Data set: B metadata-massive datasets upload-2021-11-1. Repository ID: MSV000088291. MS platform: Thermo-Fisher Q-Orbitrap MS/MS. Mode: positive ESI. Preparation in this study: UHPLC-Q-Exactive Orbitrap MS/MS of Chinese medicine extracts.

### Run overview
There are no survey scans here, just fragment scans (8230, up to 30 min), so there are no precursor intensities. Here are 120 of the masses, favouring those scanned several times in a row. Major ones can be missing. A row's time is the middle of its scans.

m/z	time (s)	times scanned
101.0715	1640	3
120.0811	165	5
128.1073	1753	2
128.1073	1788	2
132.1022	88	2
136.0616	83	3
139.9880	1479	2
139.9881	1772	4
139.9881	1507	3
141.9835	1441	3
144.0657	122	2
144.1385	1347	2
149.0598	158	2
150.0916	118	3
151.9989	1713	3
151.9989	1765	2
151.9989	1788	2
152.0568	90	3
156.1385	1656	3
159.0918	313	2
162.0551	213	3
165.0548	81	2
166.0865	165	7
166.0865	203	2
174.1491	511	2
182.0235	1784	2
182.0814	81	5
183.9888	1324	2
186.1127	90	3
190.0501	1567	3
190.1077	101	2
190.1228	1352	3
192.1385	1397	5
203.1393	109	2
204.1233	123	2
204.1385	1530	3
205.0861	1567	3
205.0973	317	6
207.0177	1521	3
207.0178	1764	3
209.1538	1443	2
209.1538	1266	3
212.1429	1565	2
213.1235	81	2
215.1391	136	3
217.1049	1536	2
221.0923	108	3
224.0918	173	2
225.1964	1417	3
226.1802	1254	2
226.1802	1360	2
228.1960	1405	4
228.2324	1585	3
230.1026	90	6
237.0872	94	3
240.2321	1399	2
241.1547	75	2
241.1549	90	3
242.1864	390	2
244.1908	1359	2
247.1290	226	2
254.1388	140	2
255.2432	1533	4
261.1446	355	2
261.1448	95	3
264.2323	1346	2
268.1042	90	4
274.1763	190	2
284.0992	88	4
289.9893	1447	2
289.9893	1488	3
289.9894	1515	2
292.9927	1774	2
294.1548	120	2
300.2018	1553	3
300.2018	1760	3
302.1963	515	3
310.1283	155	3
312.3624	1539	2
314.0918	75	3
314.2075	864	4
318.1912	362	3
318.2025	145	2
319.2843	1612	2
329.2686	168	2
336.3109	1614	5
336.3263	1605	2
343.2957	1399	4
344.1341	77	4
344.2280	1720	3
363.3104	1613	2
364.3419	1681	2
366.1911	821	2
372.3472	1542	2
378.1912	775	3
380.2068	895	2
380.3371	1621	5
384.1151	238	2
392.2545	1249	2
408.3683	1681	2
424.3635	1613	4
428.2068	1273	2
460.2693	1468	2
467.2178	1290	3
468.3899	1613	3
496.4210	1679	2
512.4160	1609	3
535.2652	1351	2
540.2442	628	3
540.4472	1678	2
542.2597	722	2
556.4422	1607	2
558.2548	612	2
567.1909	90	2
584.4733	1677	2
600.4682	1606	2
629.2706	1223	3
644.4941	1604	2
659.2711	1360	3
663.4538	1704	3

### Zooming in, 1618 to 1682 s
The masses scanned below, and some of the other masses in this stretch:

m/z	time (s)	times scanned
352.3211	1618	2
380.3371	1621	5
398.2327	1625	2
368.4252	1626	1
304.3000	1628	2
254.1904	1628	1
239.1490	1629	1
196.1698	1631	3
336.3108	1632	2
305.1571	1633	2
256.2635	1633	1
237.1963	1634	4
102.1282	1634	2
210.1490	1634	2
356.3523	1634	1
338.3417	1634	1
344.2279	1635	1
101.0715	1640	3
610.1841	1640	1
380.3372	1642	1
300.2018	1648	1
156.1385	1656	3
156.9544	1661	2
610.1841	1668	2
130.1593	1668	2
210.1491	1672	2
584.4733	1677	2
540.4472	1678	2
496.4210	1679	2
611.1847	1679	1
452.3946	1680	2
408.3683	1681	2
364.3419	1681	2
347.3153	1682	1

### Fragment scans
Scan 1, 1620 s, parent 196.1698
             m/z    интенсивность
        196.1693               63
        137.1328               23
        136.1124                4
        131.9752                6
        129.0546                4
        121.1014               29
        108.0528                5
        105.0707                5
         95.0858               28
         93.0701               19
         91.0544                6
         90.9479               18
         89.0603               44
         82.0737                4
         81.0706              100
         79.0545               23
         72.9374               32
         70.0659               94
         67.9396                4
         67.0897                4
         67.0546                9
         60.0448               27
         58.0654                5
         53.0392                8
Ion formula C12H22NO+; adduct and structure open. Estimated probability 1.00.
Peaks:
196.1693 = precursor
137.1328 = C10H17+ (loss of C2H5NO)
136.1124 = C9H14N+ (loss of C3H8O)
121.1014 = C9H13+ (loss of C3H9NO)
105.0707 = C8H9+
95.0858 = C7H11+
93.0701 = C7H9+
91.0544 = C7H7+
81.0706 = C6H9+
79.0545 = C6H7+
70.0659 = C4H8N+
67.0546 = C5H7+
60.0448 = C2H6NO+
58.0654 = C3H8N+
53.0392 = C4H5+
Candidates for C12H21NO [M+H]+, with the chance of each:
N-[(2E)-3,7-dimethylocta-2,6-dienyl]acetamide, CC(=O)NCC=C(C)CCC=C(C)C 7%
N-(2,3,3-trimethyl-2-bicyclo[2.2.1]heptanyl)acetamide, CC(=O)NC1(C)C2CCC(C2)C1(C)C 5%
not listed 88%

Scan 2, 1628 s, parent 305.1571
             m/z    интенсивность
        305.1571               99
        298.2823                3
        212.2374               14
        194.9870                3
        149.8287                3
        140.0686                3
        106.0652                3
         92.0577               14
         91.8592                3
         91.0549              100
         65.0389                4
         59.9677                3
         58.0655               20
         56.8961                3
[M+Na]+ of C12H26O7, probably Hexaethylene glycol, OCCOCCOCCOCCOCCOCCO. Estimated probability 0.81. Class: Organooxygen compounds. This ion alone may not settle the call.
Peaks:
305.1571 = precursor
91.0549 = C7H7+

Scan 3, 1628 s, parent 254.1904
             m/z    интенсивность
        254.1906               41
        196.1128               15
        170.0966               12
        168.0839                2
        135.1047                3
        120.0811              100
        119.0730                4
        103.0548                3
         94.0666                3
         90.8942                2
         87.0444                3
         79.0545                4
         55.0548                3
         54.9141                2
Ion formula C18H24N+; adduct and structure open. Estimated probability 1.00.
Peaks:
254.1906 = precursor
196.1128 = C14H14N+ (loss of C4H10)
170.0966 = C12H12N+ (loss of C6H12)
120.0811 = C8H10N+
79.0545 = C6H7+

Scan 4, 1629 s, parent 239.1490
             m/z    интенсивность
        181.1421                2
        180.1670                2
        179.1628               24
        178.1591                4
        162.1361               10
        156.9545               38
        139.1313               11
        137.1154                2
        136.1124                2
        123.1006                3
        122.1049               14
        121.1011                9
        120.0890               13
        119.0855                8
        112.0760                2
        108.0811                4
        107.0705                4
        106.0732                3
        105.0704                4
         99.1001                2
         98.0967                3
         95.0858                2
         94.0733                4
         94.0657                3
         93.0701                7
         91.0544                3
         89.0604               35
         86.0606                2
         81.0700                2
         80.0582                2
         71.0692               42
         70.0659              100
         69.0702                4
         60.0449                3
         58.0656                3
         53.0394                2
Fragments with one fitting formula: 89.0604 C4H9O2+. Possible markers: 89.0604 (polyethylene glycol unit). Formula: undetermined. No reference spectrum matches.

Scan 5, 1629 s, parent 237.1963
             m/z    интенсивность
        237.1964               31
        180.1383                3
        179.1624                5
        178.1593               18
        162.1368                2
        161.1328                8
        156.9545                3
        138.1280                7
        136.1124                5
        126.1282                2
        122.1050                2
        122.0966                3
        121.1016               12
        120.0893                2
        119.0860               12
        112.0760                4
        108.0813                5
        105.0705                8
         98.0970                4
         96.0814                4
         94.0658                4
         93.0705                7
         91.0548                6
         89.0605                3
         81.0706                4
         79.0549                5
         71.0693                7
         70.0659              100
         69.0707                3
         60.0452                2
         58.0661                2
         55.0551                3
Ion C14H25N2O+, likely [M+H]+ of C14H24N2O; structure open. Estimated probability 0.76.
Peaks:
237.1964 = precursor
178.1593 = C12H20N+ (loss of C2H5NO)
161.1328 = C12H17+ (loss of C2H8N2O)
138.1280 = C9H16N+ (loss of C5H9NO)
136.1124 = C9H14N+
121.1016 = C9H13+
119.0860 = C9H11+
108.0813 = C7H10N+
105.0705 = C8H9+
98.0970 = C6H12N+
94.0658 = C6H8N+
93.0705 = C7H9+
91.0548 = C7H7+
81.0706 = C6H9+
79.0549 = C6H7+
70.0659 = C4H8N+

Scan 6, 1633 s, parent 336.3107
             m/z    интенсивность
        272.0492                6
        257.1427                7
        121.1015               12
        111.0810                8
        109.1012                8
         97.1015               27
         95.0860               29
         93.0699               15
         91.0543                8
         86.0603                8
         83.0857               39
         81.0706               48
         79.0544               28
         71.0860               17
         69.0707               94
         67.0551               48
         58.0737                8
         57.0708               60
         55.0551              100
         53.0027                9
Ion C18H42NO4+, likely [M+NH4]+ of C18H38O4; structure open. Estimated probability 0.72.
Peaks:
121.1015 = C9H13+
111.0810 = C7H11O+
109.1012 = C8H13+
97.1015 = C7H13+
95.0860 = C7H11+
93.0699 = C7H9+
91.0543 = C7H7+
83.0857 = C6H11+
81.0706 = C6H9+
79.0544 = C6H7+
71.0860 = C5H11+
69.0707 = C5H9+
67.0551 = C5H7+
57.0708 = C4H9+
55.0551 = C4H7+
53.0027 = C3HO+

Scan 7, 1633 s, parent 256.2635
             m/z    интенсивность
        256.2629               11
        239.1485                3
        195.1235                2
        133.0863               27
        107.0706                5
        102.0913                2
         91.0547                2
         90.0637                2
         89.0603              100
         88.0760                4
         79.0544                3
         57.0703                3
Formula: undetermined. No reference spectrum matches.

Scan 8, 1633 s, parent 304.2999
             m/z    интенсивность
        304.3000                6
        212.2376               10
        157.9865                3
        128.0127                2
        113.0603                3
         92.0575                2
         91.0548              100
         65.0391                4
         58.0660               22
Likely Benzododecinium, CCCCCCCCCCCC[N+](C)(C)Cc1ccccc1 or a close isomer (C21H38N, [M]+). Estimated probability 0.79. Class: Benzene and substituted derivatives.
Peaks:
304.3000 = precursor
212.2376 = C14H30N+ (loss of C7H8)
91.0548 = C7H7+
58.0660 = C3H8N+

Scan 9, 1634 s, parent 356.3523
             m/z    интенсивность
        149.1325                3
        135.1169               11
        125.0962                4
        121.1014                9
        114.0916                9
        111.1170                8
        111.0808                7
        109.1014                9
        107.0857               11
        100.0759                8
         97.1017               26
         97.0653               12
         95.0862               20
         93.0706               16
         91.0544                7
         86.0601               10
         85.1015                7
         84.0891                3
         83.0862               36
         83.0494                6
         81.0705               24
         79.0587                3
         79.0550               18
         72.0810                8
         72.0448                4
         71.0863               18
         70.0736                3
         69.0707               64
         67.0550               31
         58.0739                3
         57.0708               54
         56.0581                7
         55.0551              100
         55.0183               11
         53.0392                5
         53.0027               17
Ion formula C22H46NO2+; adduct and structure open. Estimated probability 0.99. Class: Fatty Acyls.
Peaks:
135.1169 = C10H15+
121.1014 = C9H13+
114.0916 = C6H12NO+
111.1170 = C8H15+
111.0808 = C7H11O+
109.1014 = C8H13+
107.0857 = C8H11+
100.0759 = C5H10NO+
97.1017 = C7H13+
97.0653 = C6H9O+
95.0862 = C7H11+
93.0706 = C7H9+
91.0544 = C7H7+
86.0601 = C4H8NO+
85.1015 = C6H13+
83.0862 = C6H11+
83.0494 = C5H7O+
81.0705 = C6H9+
79.0550 = C6H7+
72.0810 = C4H10N+
71.0863 = C5H11+
69.0707 = C5H9+
67.0550 = C5H7+
57.0708 = C4H9+
55.0551 = C4H7+
55.0183 = C3H3O+
53.0392 = C4H5+
53.0027 = C3HO+

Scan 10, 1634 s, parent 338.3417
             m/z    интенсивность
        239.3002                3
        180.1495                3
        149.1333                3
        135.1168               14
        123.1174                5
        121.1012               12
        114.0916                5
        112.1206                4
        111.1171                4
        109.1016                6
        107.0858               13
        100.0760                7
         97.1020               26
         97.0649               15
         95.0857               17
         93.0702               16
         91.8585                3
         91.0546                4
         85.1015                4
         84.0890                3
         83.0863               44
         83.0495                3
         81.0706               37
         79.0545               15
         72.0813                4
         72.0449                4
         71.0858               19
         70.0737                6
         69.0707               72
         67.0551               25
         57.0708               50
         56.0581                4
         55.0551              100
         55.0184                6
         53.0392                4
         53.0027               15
Ion formula C22H44NO+; adduct and structure open. Estimated probability 1.00. Class: Fatty Acyls.
Peaks:
135.1168 = C10H15+
123.1174 = C9H15+
121.1012 = C9H13+
114.0916 = C6H12NO+
111.1171 = C8H15+
109.1016 = C8H13+
107.0858 = C8H11+
100.0760 = C5H10NO+
97.1020 = C7H13+
97.0649 = C6H9O+
95.0857 = C7H11+
93.0702 = C7H9+
91.0546 = C7H7+
83.0863 = C6H11+
81.0706 = C6H9+
79.0545 = C6H7+
72.0813 = C4H10N+
72.0449 = C3H6NO+
71.0858 = C5H11+
69.0707 = C5H9+
67.0551 = C5H7+
57.0708 = C4H9+
55.0551 = C4H7+
55.0184 = C3H3O+
53.0027 = C3HO+

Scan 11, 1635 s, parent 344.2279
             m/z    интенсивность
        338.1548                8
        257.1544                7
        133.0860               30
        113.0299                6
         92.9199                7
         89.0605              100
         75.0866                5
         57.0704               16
[M+NH4]+ of C14H30O8; best candidate, uncertain: heptaethylene glycol, OCCOCCOCCOCCOCCOCCOCCO. Estimated probability 0.66. Class: Organooxygen compounds.
Peaks:
133.0860 = C6H13O3+
89.0605 = C4H9O2+
57.0704 = C4H9+
Candidates for C14H30O8 [M+NH4]+, with the chance of each:
heptaethylene glycol, OCCOCCOCCOCCOCCOCCOCCO 66%
not listed 34%

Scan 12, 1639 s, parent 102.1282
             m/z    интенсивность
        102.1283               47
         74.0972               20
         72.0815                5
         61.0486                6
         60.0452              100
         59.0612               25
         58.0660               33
Ion formula C6H16N+; adduct and structure open. Much of the strong signal is not assigned to this ion.

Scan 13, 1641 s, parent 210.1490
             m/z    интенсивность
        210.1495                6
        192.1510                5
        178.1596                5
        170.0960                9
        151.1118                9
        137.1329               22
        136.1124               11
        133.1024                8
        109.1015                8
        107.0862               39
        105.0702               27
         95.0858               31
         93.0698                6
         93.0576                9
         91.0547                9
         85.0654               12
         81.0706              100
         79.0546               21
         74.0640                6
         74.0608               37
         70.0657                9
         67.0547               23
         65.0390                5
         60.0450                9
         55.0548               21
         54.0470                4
Ion formula C12H20NO2+; adduct and structure open. Estimated probability 1.00.
Peaks:
210.1495 = precursor
151.1118 = C10H15O+ (loss of C2H5NO)
137.1329 = C10H17+ (loss of C2H3NO2)
136.1124 = C9H14N+ (loss of C3H6O2)
133.1024 = C10H13+ (loss of C2H7NO2)
109.1015 = C8H13+
107.0862 = C8H11+
105.0702 = C8H9+
95.0858 = C7H11+
93.0698 = C7H9+
91.0547 = C7H7+
85.0654 = C5H9O+
81.0706 = C6H9+
79.0546 = C6H7+
74.0608 = C3H8NO+
70.0657 = C4H8N+
67.0547 = C5H7+
65.0390 = C5H5+
60.0450 = C2H6NO+
55.0548 = C4H7+

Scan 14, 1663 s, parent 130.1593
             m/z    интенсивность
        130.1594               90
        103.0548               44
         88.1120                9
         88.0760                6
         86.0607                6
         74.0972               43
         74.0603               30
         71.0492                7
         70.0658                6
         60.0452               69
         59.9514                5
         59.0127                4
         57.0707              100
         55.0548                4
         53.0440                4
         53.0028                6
Ion formula C8H20N+; adduct and structure open. Estimated probability 0.98. Class: Organonitrogen compounds.
Peaks:
130.1594 = precursor
88.1120 = C5H14N+ (loss of C3H6)
74.0972 = C4H12N+ (loss of C4H8)
57.0707 = C4H9+ (loss of C4H11N)
55.0548 = C4H7+

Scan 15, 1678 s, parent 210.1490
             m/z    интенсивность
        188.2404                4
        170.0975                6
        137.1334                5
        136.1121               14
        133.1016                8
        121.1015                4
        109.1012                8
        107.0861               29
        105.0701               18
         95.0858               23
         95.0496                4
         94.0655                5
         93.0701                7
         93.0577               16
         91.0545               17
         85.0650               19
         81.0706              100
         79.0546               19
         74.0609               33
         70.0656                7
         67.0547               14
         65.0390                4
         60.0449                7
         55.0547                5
Ion formula C12H20NO2+; adduct and structure open. Estimated probability 1.00.
Peaks:
137.1334 = C10H17+ (loss of C2H3NO2)
136.1121 = C9H14N+ (loss of C3H6O2)
133.1016 = C10H13+ (loss of C2H7NO2)
121.1015 = C9H13+ (loss of C3H7NO2)
109.1012 = C8H13+
107.0861 = C8H11+
105.0701 = C8H9+
95.0858 = C7H11+
94.0655 = C6H8N+
93.0701 = C7H9+
93.0577 = C6H7N+•
91.0545 = C7H7+
85.0650 = C5H9O+
81.0706 = C6H9+
79.0546 = C6H7+
74.0609 = C3H8NO+
70.0656 = C4H8N+
67.0547 = C5H7+
65.0390 = C5H5+
60.0449 = C2H6NO+
55.0547 = C4H7+

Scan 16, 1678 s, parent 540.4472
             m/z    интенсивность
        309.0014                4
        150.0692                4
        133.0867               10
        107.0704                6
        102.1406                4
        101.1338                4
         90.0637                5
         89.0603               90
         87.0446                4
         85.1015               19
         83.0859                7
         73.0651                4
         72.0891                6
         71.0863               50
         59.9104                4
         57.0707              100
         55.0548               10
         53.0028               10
Ion C28H62NO8+, likely [M+NH4]+ of C28H58O8; structure open. Estimated probability 0.94. Class: Organooxygen compounds.
Peaks:
107.0704 = C4H11O3+
87.0446 = C4H7O2+
85.1015 = C6H13+
83.0859 = C6H11+
73.0651 = C4H9O+
71.0863 = C5H11+
57.0707 = C4H9+
55.0548 = C4H7+
53.0028 = C3HO+
Candidates for C28H58O8 [M+NH4]+, with the chance of each:
CCCCCCCCCCCCCCOCCOCCOCCOCCOCCOCCOCCO 48%
not listed 52%

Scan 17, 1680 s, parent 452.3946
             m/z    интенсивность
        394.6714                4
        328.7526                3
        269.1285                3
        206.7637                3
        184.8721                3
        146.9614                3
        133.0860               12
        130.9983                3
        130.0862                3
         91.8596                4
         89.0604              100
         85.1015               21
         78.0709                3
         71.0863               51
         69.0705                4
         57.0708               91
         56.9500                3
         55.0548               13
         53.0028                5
Ion C24H54NO6+, likely [M+NH4]+ of C24H50O6; structure open. Estimated probability 0.95. Class: Organooxygen compounds.
Peaks:
85.1015 = C6H13+
71.0863 = C5H11+
57.0708 = C4H9+
55.0548 = C4H7+
53.0028 = C3HO+
Candidates for C24H50O6 [M+NH4]+, with the chance of each:
CCCCCCCCCCCCCCOCCOCCOCCOCCOCCO 46%
not listed 54%

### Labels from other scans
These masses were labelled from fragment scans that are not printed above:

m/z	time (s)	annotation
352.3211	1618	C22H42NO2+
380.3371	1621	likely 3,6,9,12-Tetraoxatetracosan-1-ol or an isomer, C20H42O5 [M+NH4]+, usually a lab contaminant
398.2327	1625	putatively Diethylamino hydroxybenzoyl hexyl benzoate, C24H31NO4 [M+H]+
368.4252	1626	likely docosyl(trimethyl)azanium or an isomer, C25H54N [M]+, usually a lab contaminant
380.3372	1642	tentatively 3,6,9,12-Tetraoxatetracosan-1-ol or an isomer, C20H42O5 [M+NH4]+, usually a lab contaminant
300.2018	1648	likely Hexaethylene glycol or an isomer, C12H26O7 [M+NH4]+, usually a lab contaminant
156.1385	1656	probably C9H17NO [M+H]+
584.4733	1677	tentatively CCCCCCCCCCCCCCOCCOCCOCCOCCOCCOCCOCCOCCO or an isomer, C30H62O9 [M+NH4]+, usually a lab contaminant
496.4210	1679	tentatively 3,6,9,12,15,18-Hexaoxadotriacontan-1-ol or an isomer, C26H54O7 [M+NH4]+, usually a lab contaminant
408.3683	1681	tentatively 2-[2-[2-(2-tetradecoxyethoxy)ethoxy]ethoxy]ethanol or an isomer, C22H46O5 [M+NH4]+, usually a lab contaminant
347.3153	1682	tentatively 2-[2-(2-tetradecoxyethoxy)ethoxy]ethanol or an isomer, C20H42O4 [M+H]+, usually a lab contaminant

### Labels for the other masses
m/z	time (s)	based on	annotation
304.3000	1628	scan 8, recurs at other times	likely Benzododecinium or an isomer, C21H38N [M]+, usually a lab contaminant (perhaps background, or a peak's tail)
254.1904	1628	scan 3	C18H24N+
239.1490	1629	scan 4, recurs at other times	not assigned (perhaps background, or a peak's tail)
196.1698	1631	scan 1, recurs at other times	C12H22NO+ (perhaps background, or a peak's tail)
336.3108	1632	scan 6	probably C18H38O4 [M+NH4]+, in a PEG-type series, so probably a contaminant
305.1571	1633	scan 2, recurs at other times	likely Hexaethylene glycol, C12H26O7 [M+Na]+, usually a lab contaminant (perhaps background, or a peak's tail)
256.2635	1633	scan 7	not assigned
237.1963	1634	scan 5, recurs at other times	probably C14H24N2O [M+H]+ (perhaps background, or a peak's tail)
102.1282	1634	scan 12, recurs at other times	probably C6H16N+ (the spectrum may be mixed) (perhaps background, or a peak's tail)
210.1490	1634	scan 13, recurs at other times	C12H20NO2+ (perhaps background, or a peak's tail)
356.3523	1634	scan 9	C22H46NO2+
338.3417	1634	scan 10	C22H44NO+
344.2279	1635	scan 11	tentatively heptaethylene glycol, C14H30O8 [M+NH4]+, usually a lab contaminant
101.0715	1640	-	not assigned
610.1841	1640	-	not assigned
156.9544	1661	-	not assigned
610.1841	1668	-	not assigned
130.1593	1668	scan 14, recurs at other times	C8H20N+ (perhaps background, or a peak's tail)
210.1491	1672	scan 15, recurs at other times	C12H20NO2+ (perhaps background, or a peak's tail)
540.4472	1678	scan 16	probably C28H58O8 [M+NH4]+, in a PEG-type series, so probably a contaminant
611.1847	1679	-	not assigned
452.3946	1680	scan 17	probably C24H50O6 [M+NH4]+, in a PEG-type series, so probably a contaminant
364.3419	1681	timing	probably [M+NH4]+ of the molecule that gives 347.3153 (tentatively 2-[2-(2-tetradecoxyethoxy)ethoxy]ethanol or an isomer), usually a lab contaminant

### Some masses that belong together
- At 1682 s, 2 masses probably come from one molecule, tentatively 2-[2-(2-tetradecoxyethoxy)ethoxy]ethanol or an isomer (C20H42O4), usually a lab contaminant: 347.3153 [M+H]+ and 364.3419 [M+NH4]+.